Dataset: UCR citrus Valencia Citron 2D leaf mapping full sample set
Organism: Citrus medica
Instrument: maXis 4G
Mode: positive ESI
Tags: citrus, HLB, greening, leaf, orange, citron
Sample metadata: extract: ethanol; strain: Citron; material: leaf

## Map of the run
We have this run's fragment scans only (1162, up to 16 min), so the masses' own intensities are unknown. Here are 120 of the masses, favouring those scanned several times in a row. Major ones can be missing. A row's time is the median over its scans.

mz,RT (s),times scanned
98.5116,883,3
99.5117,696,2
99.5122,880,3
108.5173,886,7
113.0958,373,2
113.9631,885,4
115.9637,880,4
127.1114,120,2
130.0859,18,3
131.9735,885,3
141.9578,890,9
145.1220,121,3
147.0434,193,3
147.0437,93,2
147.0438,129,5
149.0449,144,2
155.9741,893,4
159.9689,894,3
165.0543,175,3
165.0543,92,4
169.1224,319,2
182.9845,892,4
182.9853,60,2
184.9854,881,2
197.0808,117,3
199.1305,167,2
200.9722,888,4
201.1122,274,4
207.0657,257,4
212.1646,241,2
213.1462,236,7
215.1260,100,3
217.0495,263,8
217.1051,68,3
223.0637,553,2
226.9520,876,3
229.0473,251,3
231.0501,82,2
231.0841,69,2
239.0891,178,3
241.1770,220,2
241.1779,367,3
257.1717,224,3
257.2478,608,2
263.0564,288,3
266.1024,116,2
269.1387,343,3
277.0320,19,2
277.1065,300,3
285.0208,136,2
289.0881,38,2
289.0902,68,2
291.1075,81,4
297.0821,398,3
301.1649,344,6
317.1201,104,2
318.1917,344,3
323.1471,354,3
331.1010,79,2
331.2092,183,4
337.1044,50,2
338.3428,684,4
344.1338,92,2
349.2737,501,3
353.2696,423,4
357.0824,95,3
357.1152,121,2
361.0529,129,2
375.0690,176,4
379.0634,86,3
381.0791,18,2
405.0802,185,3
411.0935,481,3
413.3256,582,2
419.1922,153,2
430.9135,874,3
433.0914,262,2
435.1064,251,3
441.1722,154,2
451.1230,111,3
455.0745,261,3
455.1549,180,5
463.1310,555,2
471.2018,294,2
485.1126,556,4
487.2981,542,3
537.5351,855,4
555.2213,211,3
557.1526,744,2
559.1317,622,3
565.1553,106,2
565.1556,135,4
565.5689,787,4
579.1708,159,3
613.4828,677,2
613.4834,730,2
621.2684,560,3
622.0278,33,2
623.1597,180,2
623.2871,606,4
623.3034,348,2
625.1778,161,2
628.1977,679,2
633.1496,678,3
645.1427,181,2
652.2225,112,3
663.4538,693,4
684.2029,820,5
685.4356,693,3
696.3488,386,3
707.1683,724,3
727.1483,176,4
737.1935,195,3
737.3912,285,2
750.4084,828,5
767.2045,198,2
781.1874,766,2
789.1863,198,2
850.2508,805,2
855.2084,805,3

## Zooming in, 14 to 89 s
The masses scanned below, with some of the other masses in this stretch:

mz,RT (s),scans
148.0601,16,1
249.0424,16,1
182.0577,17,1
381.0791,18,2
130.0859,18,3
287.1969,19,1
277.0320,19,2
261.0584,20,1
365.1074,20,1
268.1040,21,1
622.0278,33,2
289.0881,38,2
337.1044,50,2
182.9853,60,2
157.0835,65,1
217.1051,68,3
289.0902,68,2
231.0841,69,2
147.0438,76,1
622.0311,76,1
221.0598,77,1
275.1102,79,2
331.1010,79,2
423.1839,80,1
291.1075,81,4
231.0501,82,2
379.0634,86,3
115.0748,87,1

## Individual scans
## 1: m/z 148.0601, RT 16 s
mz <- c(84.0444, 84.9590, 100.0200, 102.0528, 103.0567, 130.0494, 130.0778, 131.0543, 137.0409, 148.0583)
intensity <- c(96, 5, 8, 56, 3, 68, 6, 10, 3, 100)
Mass differences fit H2O to 130.0494, CH2O2 + H2O to 84.0444.

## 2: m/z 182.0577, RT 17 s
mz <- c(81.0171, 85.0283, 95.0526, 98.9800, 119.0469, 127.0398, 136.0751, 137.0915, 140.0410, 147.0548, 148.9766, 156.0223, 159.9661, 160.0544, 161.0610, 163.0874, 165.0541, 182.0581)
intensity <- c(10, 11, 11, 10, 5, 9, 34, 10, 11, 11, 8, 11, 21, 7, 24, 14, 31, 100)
Best ion formula, uncertain: C7H13KNO2+. This ion alone may not settle the call.

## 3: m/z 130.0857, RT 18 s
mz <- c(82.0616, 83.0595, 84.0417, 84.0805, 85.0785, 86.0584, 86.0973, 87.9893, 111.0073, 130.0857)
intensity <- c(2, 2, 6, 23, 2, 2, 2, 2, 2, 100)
C6H12NO2+; most likely C6H11NO2 as [M+H]+. No structure assigned. A better scan would help confirm this.
Possible structures for C6H11NO2 [M+H]+ (probability): 2-iminohexanoic acid, CCCCC(=N)C(=O)O 0.08; 2-imino-3-methylpentanoic acid, CCC(C)C(=N)C(=O)O 0.06; other 0.86
Peak formulas, by exact mass: 84.0805 C5H10N+ (loss of CH2O2); 86.0584 C4H8NO+ (loss of C2H4O); 86.0973 C5H12N+ (loss of CO2); 130.0857 C6H12NO2+ (precursor)

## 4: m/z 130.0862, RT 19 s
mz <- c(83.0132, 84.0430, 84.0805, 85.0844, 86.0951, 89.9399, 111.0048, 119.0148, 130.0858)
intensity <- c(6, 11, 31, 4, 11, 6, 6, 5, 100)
C6H12NO2+; most likely C6H11NO2 as [M+H]+. No structure assigned. Likely class: Carboxylic acids and derivatives.
Possible structures for C6H11NO2 [M+H]+ (probability): Pipecolic acid, O=C(O)C1CCCCN1 0.19; N-Methyl-L-proline, CN1CCCC1C(=O)O 0.05; cycloleucine, NC1(C(=O)O)CCCC1 0.03; other 0.73
Peak formulas, by exact mass: 84.0430 C4H6NO+ (loss of C2H6O); 84.0805 C5H10N+ (loss of CH2O2); 86.0951 C5H12N+ (loss of CO2); 130.0858 C6H12NO2+ (precursor)

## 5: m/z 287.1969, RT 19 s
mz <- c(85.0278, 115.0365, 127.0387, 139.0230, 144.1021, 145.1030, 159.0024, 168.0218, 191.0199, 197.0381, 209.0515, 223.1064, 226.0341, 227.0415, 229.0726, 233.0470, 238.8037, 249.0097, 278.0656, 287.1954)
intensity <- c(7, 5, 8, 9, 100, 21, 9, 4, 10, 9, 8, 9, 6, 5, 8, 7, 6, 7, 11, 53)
Best ion formula, uncertain: C14H27N2O4+. A better scan would help confirm this.
Peak formulas, by exact mass: 85.0278 C4H5O2+; 127.0387 C6H7O3+; 144.1021 C7H14NO2+; 287.1954 C14H27N2O4+ (precursor)

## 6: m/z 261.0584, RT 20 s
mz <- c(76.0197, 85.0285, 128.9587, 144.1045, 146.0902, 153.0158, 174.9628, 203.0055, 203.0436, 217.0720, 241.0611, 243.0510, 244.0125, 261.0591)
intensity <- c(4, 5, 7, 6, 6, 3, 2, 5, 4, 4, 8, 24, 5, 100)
Best ion formula, uncertain: C8H14NaO8+. A better scan would help confirm this.

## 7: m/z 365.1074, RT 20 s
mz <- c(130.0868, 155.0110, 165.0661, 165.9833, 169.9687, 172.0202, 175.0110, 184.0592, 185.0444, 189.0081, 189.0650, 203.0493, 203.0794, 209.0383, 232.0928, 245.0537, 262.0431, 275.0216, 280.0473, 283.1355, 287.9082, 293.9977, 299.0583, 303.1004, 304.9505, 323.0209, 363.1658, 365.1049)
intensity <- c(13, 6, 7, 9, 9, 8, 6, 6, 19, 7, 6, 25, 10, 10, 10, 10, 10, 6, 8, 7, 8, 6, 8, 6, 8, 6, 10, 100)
Best ion formula, uncertain: C12H22NaO11+. A better scan would help confirm this.

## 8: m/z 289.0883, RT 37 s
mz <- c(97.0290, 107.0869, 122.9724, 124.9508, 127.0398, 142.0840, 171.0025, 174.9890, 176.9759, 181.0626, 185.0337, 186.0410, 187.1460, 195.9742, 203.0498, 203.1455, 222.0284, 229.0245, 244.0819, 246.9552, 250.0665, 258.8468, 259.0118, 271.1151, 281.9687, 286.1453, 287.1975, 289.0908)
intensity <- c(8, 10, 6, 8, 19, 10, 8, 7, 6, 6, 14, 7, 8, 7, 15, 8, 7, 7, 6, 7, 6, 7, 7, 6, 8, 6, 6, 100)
Best ion formula, uncertain: C10H18NaO8+. A better scan would help confirm this.

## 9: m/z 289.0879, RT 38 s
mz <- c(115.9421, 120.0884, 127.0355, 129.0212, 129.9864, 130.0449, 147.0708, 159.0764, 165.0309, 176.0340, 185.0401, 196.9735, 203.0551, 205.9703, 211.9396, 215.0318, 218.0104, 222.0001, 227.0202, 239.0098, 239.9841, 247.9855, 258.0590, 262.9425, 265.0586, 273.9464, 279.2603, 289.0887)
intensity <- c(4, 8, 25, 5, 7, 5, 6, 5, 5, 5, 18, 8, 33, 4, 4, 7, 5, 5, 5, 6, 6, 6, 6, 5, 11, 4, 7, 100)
Best ion formula, uncertain: C10H18NaO8+. A better scan would help confirm this.

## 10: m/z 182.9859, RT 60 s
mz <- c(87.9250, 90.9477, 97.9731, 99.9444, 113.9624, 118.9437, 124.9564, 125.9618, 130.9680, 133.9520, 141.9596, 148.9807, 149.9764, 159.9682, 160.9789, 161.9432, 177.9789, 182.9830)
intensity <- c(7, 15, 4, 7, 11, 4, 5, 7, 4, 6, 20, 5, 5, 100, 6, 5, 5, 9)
Likely inorganic or metal-containing ion.

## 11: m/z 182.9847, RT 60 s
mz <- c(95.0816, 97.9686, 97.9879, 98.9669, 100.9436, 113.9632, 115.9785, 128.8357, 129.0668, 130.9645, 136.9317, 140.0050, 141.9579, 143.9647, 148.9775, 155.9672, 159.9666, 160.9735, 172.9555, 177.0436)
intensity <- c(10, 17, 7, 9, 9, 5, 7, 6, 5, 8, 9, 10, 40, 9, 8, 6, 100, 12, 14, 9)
Likely inorganic or metal-containing ion. A better scan would help confirm this.

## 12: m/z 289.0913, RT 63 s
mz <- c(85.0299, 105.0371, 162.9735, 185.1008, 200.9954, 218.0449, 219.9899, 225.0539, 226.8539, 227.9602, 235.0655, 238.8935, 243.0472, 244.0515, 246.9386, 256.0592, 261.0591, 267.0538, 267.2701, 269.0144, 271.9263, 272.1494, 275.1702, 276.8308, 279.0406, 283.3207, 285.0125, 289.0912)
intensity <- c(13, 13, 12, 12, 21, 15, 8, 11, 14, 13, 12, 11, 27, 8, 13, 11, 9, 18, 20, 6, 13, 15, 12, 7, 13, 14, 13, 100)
Mass differences fit C2H4 to 261.0591, C2H6O to 243.0472.

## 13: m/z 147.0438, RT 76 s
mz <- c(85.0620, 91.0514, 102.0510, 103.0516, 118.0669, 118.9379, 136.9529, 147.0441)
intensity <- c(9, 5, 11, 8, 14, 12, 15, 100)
Best ion formula, uncertain: C9H7O2+.

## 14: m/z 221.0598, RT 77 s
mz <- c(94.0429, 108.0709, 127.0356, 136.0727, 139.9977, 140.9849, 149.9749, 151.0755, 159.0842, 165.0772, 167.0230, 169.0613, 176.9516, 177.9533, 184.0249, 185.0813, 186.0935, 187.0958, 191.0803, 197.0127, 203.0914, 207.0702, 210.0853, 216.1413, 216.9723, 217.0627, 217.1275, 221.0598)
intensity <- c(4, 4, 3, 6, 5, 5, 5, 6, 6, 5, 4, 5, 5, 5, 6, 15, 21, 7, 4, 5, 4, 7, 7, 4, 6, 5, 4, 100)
The ion is C10H10ClN4+. A better scan would help confirm this.

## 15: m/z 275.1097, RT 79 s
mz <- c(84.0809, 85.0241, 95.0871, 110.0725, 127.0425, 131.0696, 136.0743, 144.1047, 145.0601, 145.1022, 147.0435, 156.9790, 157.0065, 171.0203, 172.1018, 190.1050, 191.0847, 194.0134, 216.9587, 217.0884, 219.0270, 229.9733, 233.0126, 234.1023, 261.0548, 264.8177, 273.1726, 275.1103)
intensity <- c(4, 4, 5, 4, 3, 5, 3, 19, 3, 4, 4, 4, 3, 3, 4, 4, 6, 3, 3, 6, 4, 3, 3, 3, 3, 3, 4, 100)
Not annotated.

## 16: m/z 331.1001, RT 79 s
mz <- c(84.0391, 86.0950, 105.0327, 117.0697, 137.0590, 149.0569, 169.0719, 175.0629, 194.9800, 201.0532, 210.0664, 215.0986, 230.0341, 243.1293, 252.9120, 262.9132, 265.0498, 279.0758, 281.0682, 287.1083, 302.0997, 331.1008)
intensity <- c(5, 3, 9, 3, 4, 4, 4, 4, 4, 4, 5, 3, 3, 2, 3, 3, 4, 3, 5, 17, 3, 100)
Mass differences fit CO2 to 287.1083.

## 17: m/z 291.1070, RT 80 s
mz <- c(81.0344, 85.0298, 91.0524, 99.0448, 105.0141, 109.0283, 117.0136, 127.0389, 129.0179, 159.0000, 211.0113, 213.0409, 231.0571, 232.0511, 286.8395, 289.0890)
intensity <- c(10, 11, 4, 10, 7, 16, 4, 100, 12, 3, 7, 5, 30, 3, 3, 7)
The ion is C12H19O8+. A better scan would help confirm this.
Possible structures for C12H20O9 [M+H-H2O]+ (probability): CC(C)OC1OC(COC(=O)CC(=O)O)C(O)C(O)C1O (in silico) 0.16; other 0.84
Peak formulas, by exact mass: 81.0344 C5H5O+; 99.0448 C5H7O2+; 109.0283 C6H5O2+; 127.0389 C6H7O3+; 129.0179 C5H5O4+

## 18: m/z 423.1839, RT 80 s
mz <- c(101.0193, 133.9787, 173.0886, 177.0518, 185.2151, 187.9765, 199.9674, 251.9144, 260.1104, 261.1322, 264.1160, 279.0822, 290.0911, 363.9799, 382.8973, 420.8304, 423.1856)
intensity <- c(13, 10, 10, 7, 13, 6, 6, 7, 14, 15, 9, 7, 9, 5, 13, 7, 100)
The ion is C16H32NaO11+. This ion alone may not settle the call.

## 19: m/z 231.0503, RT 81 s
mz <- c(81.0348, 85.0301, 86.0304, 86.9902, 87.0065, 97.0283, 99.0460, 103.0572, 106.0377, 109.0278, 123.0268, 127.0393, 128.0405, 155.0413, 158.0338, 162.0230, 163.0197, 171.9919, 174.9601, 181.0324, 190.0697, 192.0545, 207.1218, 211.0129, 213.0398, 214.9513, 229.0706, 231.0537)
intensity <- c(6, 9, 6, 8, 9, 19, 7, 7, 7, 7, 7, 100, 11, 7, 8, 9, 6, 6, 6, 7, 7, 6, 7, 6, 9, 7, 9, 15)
Best ion formula, uncertain: C9H11O7+. Possibly formed in the source.
Peak formulas, by exact mass: 87.0065 C3H3O3+; 97.0283 C5H5O2+; 109.0278 C6H5O2+; 127.0393 C6H7O3+; 181.0324 C5H9O7+ (loss of C4H2); 213.0398 C9H9O6+ (loss of H2O)

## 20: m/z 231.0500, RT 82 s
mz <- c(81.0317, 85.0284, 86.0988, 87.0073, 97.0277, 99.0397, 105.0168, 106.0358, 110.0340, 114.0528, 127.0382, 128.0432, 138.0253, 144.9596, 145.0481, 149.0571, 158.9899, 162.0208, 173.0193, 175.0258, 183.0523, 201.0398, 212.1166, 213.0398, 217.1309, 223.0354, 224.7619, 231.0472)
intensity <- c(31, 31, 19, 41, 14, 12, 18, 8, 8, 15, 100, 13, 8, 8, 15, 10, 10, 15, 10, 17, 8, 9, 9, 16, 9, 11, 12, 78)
Best ion formula, uncertain: C9H11O7+. Possibly formed in the source.
Peak formulas, by exact mass: 85.0284 C4H5O2+; 87.0073 C3H3O3+; 97.0277 C5H5O2+; 105.0168 C3H5O4+; 127.0382 C6H7O3+; 145.0481 C6H9O4+ (loss of C3H2O3); 201.0398 C8H9O6+ (loss of CH2O); 213.0398 C9H9O6+ (loss of H2O); 231.0472 C9H11O7+ (precursor)

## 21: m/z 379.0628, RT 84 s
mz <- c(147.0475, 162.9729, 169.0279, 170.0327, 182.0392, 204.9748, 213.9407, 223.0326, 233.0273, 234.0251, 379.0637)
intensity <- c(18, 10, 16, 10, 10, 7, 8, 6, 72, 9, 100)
[M+Na]+ of C15H16O10; a weak lead is Coumaroyl + C6H9O8, O=C(C=Cc1ccc(O)cc1)OC(C(=O)O)C(O)C(O)C(O)C(=O)O or something close to it. A better scan would help confirm this.
Possible structures for C15H16O10 [M+Na]+ (probability): Coumaroyl + C6H9O8, O=C(C=Cc1ccc(O)cc1)OC(C(=O)O)C(O)C(O)C(O)C(=O)O 0.25; other 0.75

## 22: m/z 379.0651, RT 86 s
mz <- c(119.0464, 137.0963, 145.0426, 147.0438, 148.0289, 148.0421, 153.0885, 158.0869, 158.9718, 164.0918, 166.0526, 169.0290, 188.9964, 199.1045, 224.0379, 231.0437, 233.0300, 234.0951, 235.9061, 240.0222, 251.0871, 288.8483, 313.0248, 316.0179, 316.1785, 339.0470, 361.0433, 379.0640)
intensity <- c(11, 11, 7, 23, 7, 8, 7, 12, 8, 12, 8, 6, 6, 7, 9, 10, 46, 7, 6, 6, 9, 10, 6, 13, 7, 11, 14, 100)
Best ion formula, uncertain: C15H16NaO10+. A better scan would help confirm this.

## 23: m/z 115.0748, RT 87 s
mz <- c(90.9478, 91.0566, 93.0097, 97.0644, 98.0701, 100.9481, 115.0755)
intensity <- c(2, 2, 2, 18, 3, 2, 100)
C6H11O2+; most likely C6H10O2 as [M+H]+. No structure assigned. A better scan would help confirm this.
Possible structures for C6H10O2 [M+H]+ (probability): Gamma-Caprolactone, CCC1CCC(=O)O1 0.25; other 0.75
Peak formulas, by exact mass: 97.0644 C6H9O+ (loss of H2O); 115.0755 C6H11O2+ (precursor)

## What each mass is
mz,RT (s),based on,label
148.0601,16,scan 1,unknown
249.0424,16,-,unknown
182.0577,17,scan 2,tentatively C7H13KNO2+
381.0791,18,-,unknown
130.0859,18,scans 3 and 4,probably C6H11NO2 [M+H]+
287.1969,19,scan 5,tentatively C14H27N2O4+
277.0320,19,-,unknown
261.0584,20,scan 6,tentatively C8H14NaO8+
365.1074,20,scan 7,tentatively C12H22NaO11+
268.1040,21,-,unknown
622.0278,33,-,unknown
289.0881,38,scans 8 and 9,tentatively C10H18NaO8+
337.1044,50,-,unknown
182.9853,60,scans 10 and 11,probably an inorganic or metal-containing ion
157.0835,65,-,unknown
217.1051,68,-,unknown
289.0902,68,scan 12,unknown
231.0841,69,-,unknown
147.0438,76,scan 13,tentatively C9H7O2+
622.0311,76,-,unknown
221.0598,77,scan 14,probably C10H10ClN4+
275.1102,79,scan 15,unknown
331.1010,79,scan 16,unknown
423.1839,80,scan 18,probably C16H32NaO11+
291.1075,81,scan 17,probably C12H19O8+
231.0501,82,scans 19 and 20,tentatively C9H11O7+
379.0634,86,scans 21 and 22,"tentatively Coumaroyl + C6H9O8 or an isomer, C15H16O10 [M+Na]+"
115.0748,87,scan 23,probably C6H10O2 [M+H]+